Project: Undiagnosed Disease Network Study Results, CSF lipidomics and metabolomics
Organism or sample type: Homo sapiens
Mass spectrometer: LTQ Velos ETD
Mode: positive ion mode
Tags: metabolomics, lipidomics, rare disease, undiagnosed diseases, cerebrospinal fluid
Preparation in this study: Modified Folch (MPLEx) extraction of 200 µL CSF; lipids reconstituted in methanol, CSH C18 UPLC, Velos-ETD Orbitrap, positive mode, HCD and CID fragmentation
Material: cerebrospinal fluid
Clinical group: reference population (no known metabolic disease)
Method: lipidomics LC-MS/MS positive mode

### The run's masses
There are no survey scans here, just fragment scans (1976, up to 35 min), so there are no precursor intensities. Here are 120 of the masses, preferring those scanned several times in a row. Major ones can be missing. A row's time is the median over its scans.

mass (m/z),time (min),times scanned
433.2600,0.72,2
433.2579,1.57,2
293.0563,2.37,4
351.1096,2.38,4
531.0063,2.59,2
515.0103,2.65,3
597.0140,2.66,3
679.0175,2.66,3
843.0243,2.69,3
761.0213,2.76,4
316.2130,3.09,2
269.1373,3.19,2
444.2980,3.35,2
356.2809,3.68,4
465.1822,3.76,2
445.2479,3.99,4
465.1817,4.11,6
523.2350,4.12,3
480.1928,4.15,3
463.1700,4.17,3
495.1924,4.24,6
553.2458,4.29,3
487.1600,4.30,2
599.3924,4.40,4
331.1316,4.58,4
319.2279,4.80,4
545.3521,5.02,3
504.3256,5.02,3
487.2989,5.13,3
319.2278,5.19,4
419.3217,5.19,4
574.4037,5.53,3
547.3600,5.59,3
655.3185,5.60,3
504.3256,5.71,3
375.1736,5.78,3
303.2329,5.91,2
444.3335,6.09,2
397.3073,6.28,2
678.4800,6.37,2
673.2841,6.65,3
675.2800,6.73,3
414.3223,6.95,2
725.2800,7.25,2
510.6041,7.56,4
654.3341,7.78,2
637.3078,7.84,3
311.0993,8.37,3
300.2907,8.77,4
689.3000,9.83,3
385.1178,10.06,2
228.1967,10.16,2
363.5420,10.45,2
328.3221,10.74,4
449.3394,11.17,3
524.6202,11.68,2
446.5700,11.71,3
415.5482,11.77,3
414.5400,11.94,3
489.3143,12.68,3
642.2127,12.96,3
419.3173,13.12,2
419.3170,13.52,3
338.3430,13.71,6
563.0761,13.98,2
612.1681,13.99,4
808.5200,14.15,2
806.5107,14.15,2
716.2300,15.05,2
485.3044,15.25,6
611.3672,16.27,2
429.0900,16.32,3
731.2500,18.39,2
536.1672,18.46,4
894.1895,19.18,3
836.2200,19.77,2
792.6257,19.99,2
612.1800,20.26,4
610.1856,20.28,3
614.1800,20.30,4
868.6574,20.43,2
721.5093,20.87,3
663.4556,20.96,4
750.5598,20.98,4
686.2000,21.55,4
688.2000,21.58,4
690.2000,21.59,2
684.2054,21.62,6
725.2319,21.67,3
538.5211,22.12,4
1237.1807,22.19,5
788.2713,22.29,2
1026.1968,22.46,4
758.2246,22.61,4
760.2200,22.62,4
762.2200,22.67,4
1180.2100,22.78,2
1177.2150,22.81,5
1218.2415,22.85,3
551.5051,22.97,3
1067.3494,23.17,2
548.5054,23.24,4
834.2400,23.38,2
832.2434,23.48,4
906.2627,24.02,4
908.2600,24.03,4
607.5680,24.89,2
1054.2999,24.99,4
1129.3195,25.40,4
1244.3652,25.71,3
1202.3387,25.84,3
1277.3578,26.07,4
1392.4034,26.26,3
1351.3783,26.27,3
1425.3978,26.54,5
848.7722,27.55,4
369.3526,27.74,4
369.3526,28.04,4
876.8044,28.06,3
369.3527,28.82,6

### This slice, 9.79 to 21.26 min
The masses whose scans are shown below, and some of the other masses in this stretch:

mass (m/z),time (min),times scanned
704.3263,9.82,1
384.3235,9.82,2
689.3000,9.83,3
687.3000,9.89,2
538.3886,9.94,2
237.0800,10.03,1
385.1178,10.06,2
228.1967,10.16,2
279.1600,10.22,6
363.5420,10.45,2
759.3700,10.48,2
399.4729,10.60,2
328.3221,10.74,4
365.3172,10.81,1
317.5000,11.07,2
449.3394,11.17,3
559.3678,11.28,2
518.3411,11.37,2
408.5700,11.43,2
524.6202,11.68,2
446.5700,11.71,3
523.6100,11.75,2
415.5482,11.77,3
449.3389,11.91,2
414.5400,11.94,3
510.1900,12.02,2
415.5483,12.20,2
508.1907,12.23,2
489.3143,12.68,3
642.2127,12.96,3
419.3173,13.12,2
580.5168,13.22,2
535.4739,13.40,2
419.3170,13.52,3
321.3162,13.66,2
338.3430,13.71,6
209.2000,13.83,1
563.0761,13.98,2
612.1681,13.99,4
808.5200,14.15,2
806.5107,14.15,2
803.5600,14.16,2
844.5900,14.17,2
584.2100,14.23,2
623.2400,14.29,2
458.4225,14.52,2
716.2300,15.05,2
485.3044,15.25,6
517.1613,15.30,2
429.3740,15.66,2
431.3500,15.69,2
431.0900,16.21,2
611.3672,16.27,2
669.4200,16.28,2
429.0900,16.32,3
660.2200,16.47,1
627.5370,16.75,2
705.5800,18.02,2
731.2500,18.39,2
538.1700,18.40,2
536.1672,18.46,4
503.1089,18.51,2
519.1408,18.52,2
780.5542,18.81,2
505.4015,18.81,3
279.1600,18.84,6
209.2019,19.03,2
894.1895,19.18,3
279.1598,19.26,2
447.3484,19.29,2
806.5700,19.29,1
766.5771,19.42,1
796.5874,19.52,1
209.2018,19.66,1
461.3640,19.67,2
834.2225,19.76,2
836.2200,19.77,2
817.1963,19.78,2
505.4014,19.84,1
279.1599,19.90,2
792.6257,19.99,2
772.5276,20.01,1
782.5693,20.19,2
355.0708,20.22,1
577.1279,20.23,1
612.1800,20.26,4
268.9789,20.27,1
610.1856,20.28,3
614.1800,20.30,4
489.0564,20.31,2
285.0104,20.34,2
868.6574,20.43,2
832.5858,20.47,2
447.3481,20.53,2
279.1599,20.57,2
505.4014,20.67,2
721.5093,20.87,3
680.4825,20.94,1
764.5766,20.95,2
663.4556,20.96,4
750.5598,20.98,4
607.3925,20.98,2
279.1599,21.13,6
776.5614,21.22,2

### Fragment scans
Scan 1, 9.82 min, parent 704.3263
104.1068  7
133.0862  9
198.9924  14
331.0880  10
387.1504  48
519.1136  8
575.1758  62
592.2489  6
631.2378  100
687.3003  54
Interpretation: Small ions: 133.0862 C6H13O3+, 104.1068 C5H14NO+. Candidate ion formulas, none certain: C34H51NNaO13+ 0.29. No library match.

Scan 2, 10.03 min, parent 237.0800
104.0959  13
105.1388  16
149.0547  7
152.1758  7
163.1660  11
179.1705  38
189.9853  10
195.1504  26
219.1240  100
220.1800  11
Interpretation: Best ion formula, uncertain: C12H14ClN2O+. A better scan would help confirm this.

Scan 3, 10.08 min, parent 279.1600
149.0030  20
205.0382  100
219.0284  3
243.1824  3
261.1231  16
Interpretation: Ion formula C16H23O4+; adduct and structure open. A better scan would help confirm this. Some main peaks are unassigned, so the spectrum may be mixed.

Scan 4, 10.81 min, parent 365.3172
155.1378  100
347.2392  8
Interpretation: Best ion formula, uncertain: C22H41N2O2+.

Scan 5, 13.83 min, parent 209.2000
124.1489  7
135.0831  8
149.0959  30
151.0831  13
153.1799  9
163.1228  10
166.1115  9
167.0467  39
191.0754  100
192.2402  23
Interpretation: No formula scored well. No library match.

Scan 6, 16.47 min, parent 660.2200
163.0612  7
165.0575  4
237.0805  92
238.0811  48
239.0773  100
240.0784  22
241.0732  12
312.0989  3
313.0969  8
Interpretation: Candidate ion formulas, none certain: C30H40NNaO12P+ 0.17. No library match.

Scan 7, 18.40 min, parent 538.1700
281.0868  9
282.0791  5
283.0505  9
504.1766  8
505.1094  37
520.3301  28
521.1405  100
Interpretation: Candidate ion formulas, none certain: C26H29NNaO10+ 0.25; C24H32N3O7S2+ 0.13. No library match.

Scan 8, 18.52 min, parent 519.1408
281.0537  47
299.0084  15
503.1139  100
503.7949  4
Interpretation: Reads as siloxane background ion. A better scan would help confirm this.

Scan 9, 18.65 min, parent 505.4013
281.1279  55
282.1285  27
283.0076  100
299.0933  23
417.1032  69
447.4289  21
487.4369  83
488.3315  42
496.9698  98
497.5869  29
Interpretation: Best ion formula, uncertain: C30H53N2O4+. A better scan would help confirm this.

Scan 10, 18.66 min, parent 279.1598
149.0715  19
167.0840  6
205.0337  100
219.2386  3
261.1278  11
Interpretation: Ion formula C16H23O4+; adduct and structure open. A better scan would help confirm this. Some main peaks are unassigned, so the spectrum may be mixed.

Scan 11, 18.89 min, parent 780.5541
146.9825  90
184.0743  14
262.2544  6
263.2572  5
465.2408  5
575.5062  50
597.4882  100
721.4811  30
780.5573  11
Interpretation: Likely formula C42H80NO8P ([M+Na]+, ion C42H80NNaO8P+). Likely class: Glycerophospholipids.
Peak formulas, by exact mass:
- m/z 146.9825 C2H5NaO4P+
- m/z 721.4811 C39H71NaO8P+ loss of C3H9N
- m/z 780.5573 C42H80NNaO8P+ precursor

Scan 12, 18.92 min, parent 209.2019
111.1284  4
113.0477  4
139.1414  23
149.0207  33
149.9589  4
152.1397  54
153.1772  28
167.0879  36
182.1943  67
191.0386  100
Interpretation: Ion formula C13H25N2+; adduct and structure open. A better scan would help confirm this.

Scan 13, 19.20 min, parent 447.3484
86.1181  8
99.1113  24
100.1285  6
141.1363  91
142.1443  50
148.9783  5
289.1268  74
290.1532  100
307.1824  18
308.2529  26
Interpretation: Best ion formula, uncertain: C28H47O4+. Some main peaks are unassigned, so the spectrum may be mixed.

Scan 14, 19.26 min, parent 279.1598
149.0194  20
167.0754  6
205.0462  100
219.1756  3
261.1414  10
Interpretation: Ion formula C16H23O4+; adduct and structure open. A better scan would help confirm this. Some main peaks are unassigned, so the spectrum may be mixed.

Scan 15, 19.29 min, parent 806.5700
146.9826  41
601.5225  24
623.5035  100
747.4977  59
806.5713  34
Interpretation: Probably PC 36:3, C44H82NO8P, as [M+Na]+.
Peak formulas, by exact mass:
- m/z 146.9826 C2H5NaO4P+
- m/z 806.5713 C44H82NNaO8P+ precursor

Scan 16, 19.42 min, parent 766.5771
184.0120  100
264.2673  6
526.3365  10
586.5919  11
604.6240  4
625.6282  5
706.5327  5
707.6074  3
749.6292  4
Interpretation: Best ion formula, uncertain: C44H81NO7P+.

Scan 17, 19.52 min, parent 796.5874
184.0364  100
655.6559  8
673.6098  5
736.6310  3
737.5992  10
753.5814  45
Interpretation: Best ion formula, uncertain: C45H83NO8P+.
Peak formulas, by exact mass:
- m/z 184.0364 C4H11NO5P+
- m/z 753.5814 C44H82O7P+ loss of HNCO

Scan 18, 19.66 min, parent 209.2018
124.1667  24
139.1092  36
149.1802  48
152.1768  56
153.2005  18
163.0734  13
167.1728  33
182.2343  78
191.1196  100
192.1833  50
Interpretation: Ion formula C13H25N2+; adduct and structure open. A better scan would help confirm this.

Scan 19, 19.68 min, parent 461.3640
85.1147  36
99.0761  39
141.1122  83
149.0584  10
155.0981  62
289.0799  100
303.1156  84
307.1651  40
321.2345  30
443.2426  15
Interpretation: Ion formula C29H49O4+; adduct and structure open. A better scan would help confirm this. Some main peaks are unassigned, so the spectrum may be mixed.

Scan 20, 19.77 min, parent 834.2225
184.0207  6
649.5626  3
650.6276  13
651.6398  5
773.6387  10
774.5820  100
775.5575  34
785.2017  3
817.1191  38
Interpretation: Reads as siloxane background ion. A better scan would help confirm this.

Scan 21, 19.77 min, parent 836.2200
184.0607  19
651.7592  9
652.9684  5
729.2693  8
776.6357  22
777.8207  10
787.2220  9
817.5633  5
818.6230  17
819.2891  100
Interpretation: Reads as siloxane background ion. A better scan would help confirm this.

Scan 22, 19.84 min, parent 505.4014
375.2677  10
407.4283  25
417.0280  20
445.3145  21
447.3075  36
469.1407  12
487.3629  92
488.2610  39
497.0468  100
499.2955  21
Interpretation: Best ion formula, uncertain: C30H53N2O4+. A better scan would help confirm this.

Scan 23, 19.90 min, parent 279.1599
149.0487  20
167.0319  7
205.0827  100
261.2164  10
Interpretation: Best ion formula, uncertain: C16H23O4+. A better scan would help confirm this. Some main peaks are unassigned, so the spectrum may be mixed.

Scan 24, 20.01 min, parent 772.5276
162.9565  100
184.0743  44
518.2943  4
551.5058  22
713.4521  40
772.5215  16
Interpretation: Probably PE O-38:6, C43H76NO7P, as [M+Na]+. Another ion of the same compound would help confirm this.
Peak formulas, by exact mass:
- m/z 551.5058 C35H67O4+
- m/z 713.4521 C40H67NaO7P+ loss of C3H9N
- m/z 772.5215 C43H76NNaO7P+ precursor

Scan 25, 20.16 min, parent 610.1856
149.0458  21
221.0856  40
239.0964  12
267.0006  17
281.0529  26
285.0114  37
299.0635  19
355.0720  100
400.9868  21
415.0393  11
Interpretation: Small ions: 149.0458 C6H5N4O+. No formula scored well. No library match.

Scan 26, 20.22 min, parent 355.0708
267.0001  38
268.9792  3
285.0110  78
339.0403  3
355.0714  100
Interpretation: Reads as siloxane background ion.

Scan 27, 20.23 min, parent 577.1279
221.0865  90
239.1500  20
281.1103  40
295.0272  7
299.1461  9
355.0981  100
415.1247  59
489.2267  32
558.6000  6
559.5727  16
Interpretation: Reads as siloxane background ion. A better scan would help confirm this.

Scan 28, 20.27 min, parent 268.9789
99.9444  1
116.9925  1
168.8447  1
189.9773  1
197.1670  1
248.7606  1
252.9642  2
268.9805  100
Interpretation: Reads as inorganic or metal-containing ion.

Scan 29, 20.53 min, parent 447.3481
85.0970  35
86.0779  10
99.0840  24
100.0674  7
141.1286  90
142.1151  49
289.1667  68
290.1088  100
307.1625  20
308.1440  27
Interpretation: Best ion formula, uncertain: C28H47O4+. Some main peaks are unassigned, so the spectrum may be mixed.

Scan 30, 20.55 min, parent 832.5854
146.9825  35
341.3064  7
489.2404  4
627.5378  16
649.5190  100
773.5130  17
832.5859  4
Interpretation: Tentatively the lipid PC 38:4 (C46H84NO8P, [M+Na]+).
Peak formulas, by exact mass:
- m/z 146.9825 C2H5NaO4P+
- m/z 341.3064 C21H41O3+
- m/z 773.5130 C43H75NaO8P+ loss of C3H9N
- m/z 832.5859 C46H84NNaO8P+ precursor

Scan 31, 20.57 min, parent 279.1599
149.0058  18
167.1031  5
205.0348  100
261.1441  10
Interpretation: Ion formula C16H23O4+; adduct and structure open. A better scan would help confirm this. Some main peaks are unassigned, so the spectrum may be mixed.

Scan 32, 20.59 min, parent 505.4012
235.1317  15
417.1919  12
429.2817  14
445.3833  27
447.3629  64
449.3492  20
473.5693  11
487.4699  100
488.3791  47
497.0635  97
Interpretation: Best ion formula, uncertain: C30H53N2O4+. A better scan would help confirm this.

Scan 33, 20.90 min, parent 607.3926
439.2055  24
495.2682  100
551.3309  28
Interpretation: Likely formula C38H55O4P ([M+H]+, ion C38H56O4P+).
Peak formulas, by exact mass:
- m/z 439.2055 C26H32O4P+ loss of C12H24
- m/z 495.2682 C30H40O4P+ loss of C8H16
- m/z 551.3309 C34H48O4P+ loss of C4H8
Possible structures for C38H55O4P [M+H]+ (probability):
- CC(C)(C)c1ccc(OP(=O)(Oc2ccc(C(C)(C)C)cc2C(C)(C)C)Oc2ccc(C(C)(C)C)cc2C(C)(C)C)cc1 (in silico) 0.16
- (2-tert-butylphenyl) bis(2,4-ditert-butylphenyl) phosphate, CC(C)(C)c1ccc(OP(=O)(Oc2ccccc2C(C)(C)C)Oc2ccc(C(C)(C)C)cc2C(C)(C)C)c(C(C)(C)C)c1 0.04
- not listed 0.80

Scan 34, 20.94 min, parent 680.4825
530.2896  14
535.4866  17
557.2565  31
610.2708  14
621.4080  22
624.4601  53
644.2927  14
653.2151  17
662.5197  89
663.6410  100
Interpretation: Best ion formula, uncertain: C42H67NO4P+. Another ion of the same compound would help confirm this.

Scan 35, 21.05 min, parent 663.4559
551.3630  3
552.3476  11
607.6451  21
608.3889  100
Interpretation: Best ion formula, uncertain: C42H64O4P+. A better scan would help confirm this. Some main peaks are unassigned, so the spectrum may be mixed.

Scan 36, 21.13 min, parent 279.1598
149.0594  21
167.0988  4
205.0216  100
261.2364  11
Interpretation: Ion formula C16H23O4+; adduct and structure open. A better scan would help confirm this. Some main peaks are unassigned, so the spectrum may be mixed.

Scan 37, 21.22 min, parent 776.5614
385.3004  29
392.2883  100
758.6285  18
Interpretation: Best ion formula, uncertain: C45H79NO7P+. A better scan would help confirm this.

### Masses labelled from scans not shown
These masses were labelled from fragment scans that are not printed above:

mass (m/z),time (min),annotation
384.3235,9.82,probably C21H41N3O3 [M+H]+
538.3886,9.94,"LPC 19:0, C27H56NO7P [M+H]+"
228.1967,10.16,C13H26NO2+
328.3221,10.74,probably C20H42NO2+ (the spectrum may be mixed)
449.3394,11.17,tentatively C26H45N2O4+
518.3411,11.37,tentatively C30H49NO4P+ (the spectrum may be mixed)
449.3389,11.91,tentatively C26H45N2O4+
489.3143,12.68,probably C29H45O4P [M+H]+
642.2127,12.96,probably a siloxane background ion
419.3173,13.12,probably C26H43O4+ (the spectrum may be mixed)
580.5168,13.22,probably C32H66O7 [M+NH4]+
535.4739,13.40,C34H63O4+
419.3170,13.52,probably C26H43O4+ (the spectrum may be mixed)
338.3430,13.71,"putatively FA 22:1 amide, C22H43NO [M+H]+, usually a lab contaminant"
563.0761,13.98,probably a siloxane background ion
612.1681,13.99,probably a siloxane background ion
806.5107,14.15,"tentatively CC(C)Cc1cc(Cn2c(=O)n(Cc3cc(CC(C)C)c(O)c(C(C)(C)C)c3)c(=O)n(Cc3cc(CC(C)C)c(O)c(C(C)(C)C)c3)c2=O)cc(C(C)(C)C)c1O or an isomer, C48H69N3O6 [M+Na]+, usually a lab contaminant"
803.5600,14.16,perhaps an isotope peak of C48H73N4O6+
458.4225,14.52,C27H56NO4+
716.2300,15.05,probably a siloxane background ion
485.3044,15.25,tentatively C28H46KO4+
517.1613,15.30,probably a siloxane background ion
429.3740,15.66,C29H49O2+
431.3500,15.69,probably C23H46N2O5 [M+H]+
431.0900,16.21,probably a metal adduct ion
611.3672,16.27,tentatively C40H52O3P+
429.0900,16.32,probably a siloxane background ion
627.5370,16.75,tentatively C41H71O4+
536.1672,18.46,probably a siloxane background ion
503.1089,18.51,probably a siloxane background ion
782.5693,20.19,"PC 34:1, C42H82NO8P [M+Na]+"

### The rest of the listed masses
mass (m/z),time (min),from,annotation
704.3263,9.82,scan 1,no label
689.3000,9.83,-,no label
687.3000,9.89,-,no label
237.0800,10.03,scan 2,tentatively C12H14ClN2O+
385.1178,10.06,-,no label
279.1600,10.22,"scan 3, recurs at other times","probably C16H23O4+ (the spectrum may be mixed) (perhaps background, or a peak's tail)"
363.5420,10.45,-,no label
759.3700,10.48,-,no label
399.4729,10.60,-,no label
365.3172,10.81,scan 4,tentatively C22H41N2O2+
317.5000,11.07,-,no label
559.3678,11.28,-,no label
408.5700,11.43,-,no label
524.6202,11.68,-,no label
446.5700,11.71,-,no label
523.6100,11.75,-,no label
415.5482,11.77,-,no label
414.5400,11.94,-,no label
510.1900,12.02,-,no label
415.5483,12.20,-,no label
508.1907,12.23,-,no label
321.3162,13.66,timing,"probably [M+H-NH3]+ of the molecule that gives 338.3430 (putatively FA 22:1 amide), usually a lab contaminant"
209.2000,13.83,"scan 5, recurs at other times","no label (perhaps background, or a peak's tail)"
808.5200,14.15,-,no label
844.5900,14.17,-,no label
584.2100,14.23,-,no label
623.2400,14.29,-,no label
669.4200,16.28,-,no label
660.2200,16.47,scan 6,no label
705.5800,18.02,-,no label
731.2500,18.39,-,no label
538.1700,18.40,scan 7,no label
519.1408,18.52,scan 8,probably a siloxane background ion
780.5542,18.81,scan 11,probably C42H80NO8P [M+Na]+
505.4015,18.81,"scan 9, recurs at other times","tentatively C30H53N2O4+ (perhaps background, or a peak's tail)"
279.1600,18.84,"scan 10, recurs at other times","probably C16H23O4+ (the spectrum may be mixed) (perhaps background, or a peak's tail)"
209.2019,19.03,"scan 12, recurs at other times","probably C13H25N2+ (perhaps background, or a peak's tail)"
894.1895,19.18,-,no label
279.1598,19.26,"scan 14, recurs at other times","probably C16H23O4+ (the spectrum may be mixed) (perhaps background, or a peak's tail)"
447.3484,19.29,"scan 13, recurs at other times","tentatively C28H47O4+ (the spectrum may be mixed) (perhaps background, or a peak's tail)"
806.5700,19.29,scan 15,"likely PC 36:3, C44H82NO8P [M+Na]+"
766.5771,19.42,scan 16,tentatively C44H81NO7P+
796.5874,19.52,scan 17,tentatively C45H83NO8P+
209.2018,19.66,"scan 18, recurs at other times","probably C13H25N2+ (perhaps background, or a peak's tail)"
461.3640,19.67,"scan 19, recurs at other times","probably C29H49O4+ (the spectrum may be mixed) (perhaps background, or a peak's tail)"
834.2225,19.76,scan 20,probably a siloxane background ion
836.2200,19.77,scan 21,probably a siloxane background ion
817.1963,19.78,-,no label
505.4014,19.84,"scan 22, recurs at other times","tentatively C30H53N2O4+ (perhaps background, or a peak's tail)"
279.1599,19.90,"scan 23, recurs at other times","tentatively C16H23O4+ (the spectrum may be mixed) (perhaps background, or a peak's tail)"
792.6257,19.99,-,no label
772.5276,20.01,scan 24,"likely PE O-38:6, C43H76NO7P [M+Na]+"
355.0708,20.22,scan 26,probably a siloxane background ion
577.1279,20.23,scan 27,probably a siloxane background ion
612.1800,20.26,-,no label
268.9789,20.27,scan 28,probably an inorganic or metal-containing ion
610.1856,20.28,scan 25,no label
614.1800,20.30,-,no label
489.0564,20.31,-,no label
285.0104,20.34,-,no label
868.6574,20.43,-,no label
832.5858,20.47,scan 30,"tentatively PC 38:4, C46H84NO8P [M+Na]+"
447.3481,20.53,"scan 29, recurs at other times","tentatively C28H47O4+ (the spectrum may be mixed) (perhaps background, or a peak's tail)"
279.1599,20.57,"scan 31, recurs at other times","probably C16H23O4+ (the spectrum may be mixed) (perhaps background, or a peak's tail)"
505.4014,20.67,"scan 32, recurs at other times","tentatively C30H53N2O4+ (perhaps background, or a peak's tail)"
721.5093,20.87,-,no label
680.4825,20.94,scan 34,tentatively C42H67NO4P+
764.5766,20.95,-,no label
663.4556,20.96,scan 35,tentatively C42H64O4P+ (the spectrum may be mixed)
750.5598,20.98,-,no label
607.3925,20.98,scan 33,probably C38H55O4P [M+H]+
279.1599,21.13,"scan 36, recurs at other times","probably C16H23O4+ (the spectrum may be mixed) (perhaps background, or a peak's tail)"
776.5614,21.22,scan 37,tentatively C45H79NO7P+

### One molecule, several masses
- At 13.71 min, 2 masses probably come from one molecule, putatively FA 22:1 amide (C22H43NO), usually a lab contaminant: 338.3430 [M+H]+ and 321.3162 [M+H-NH3]+.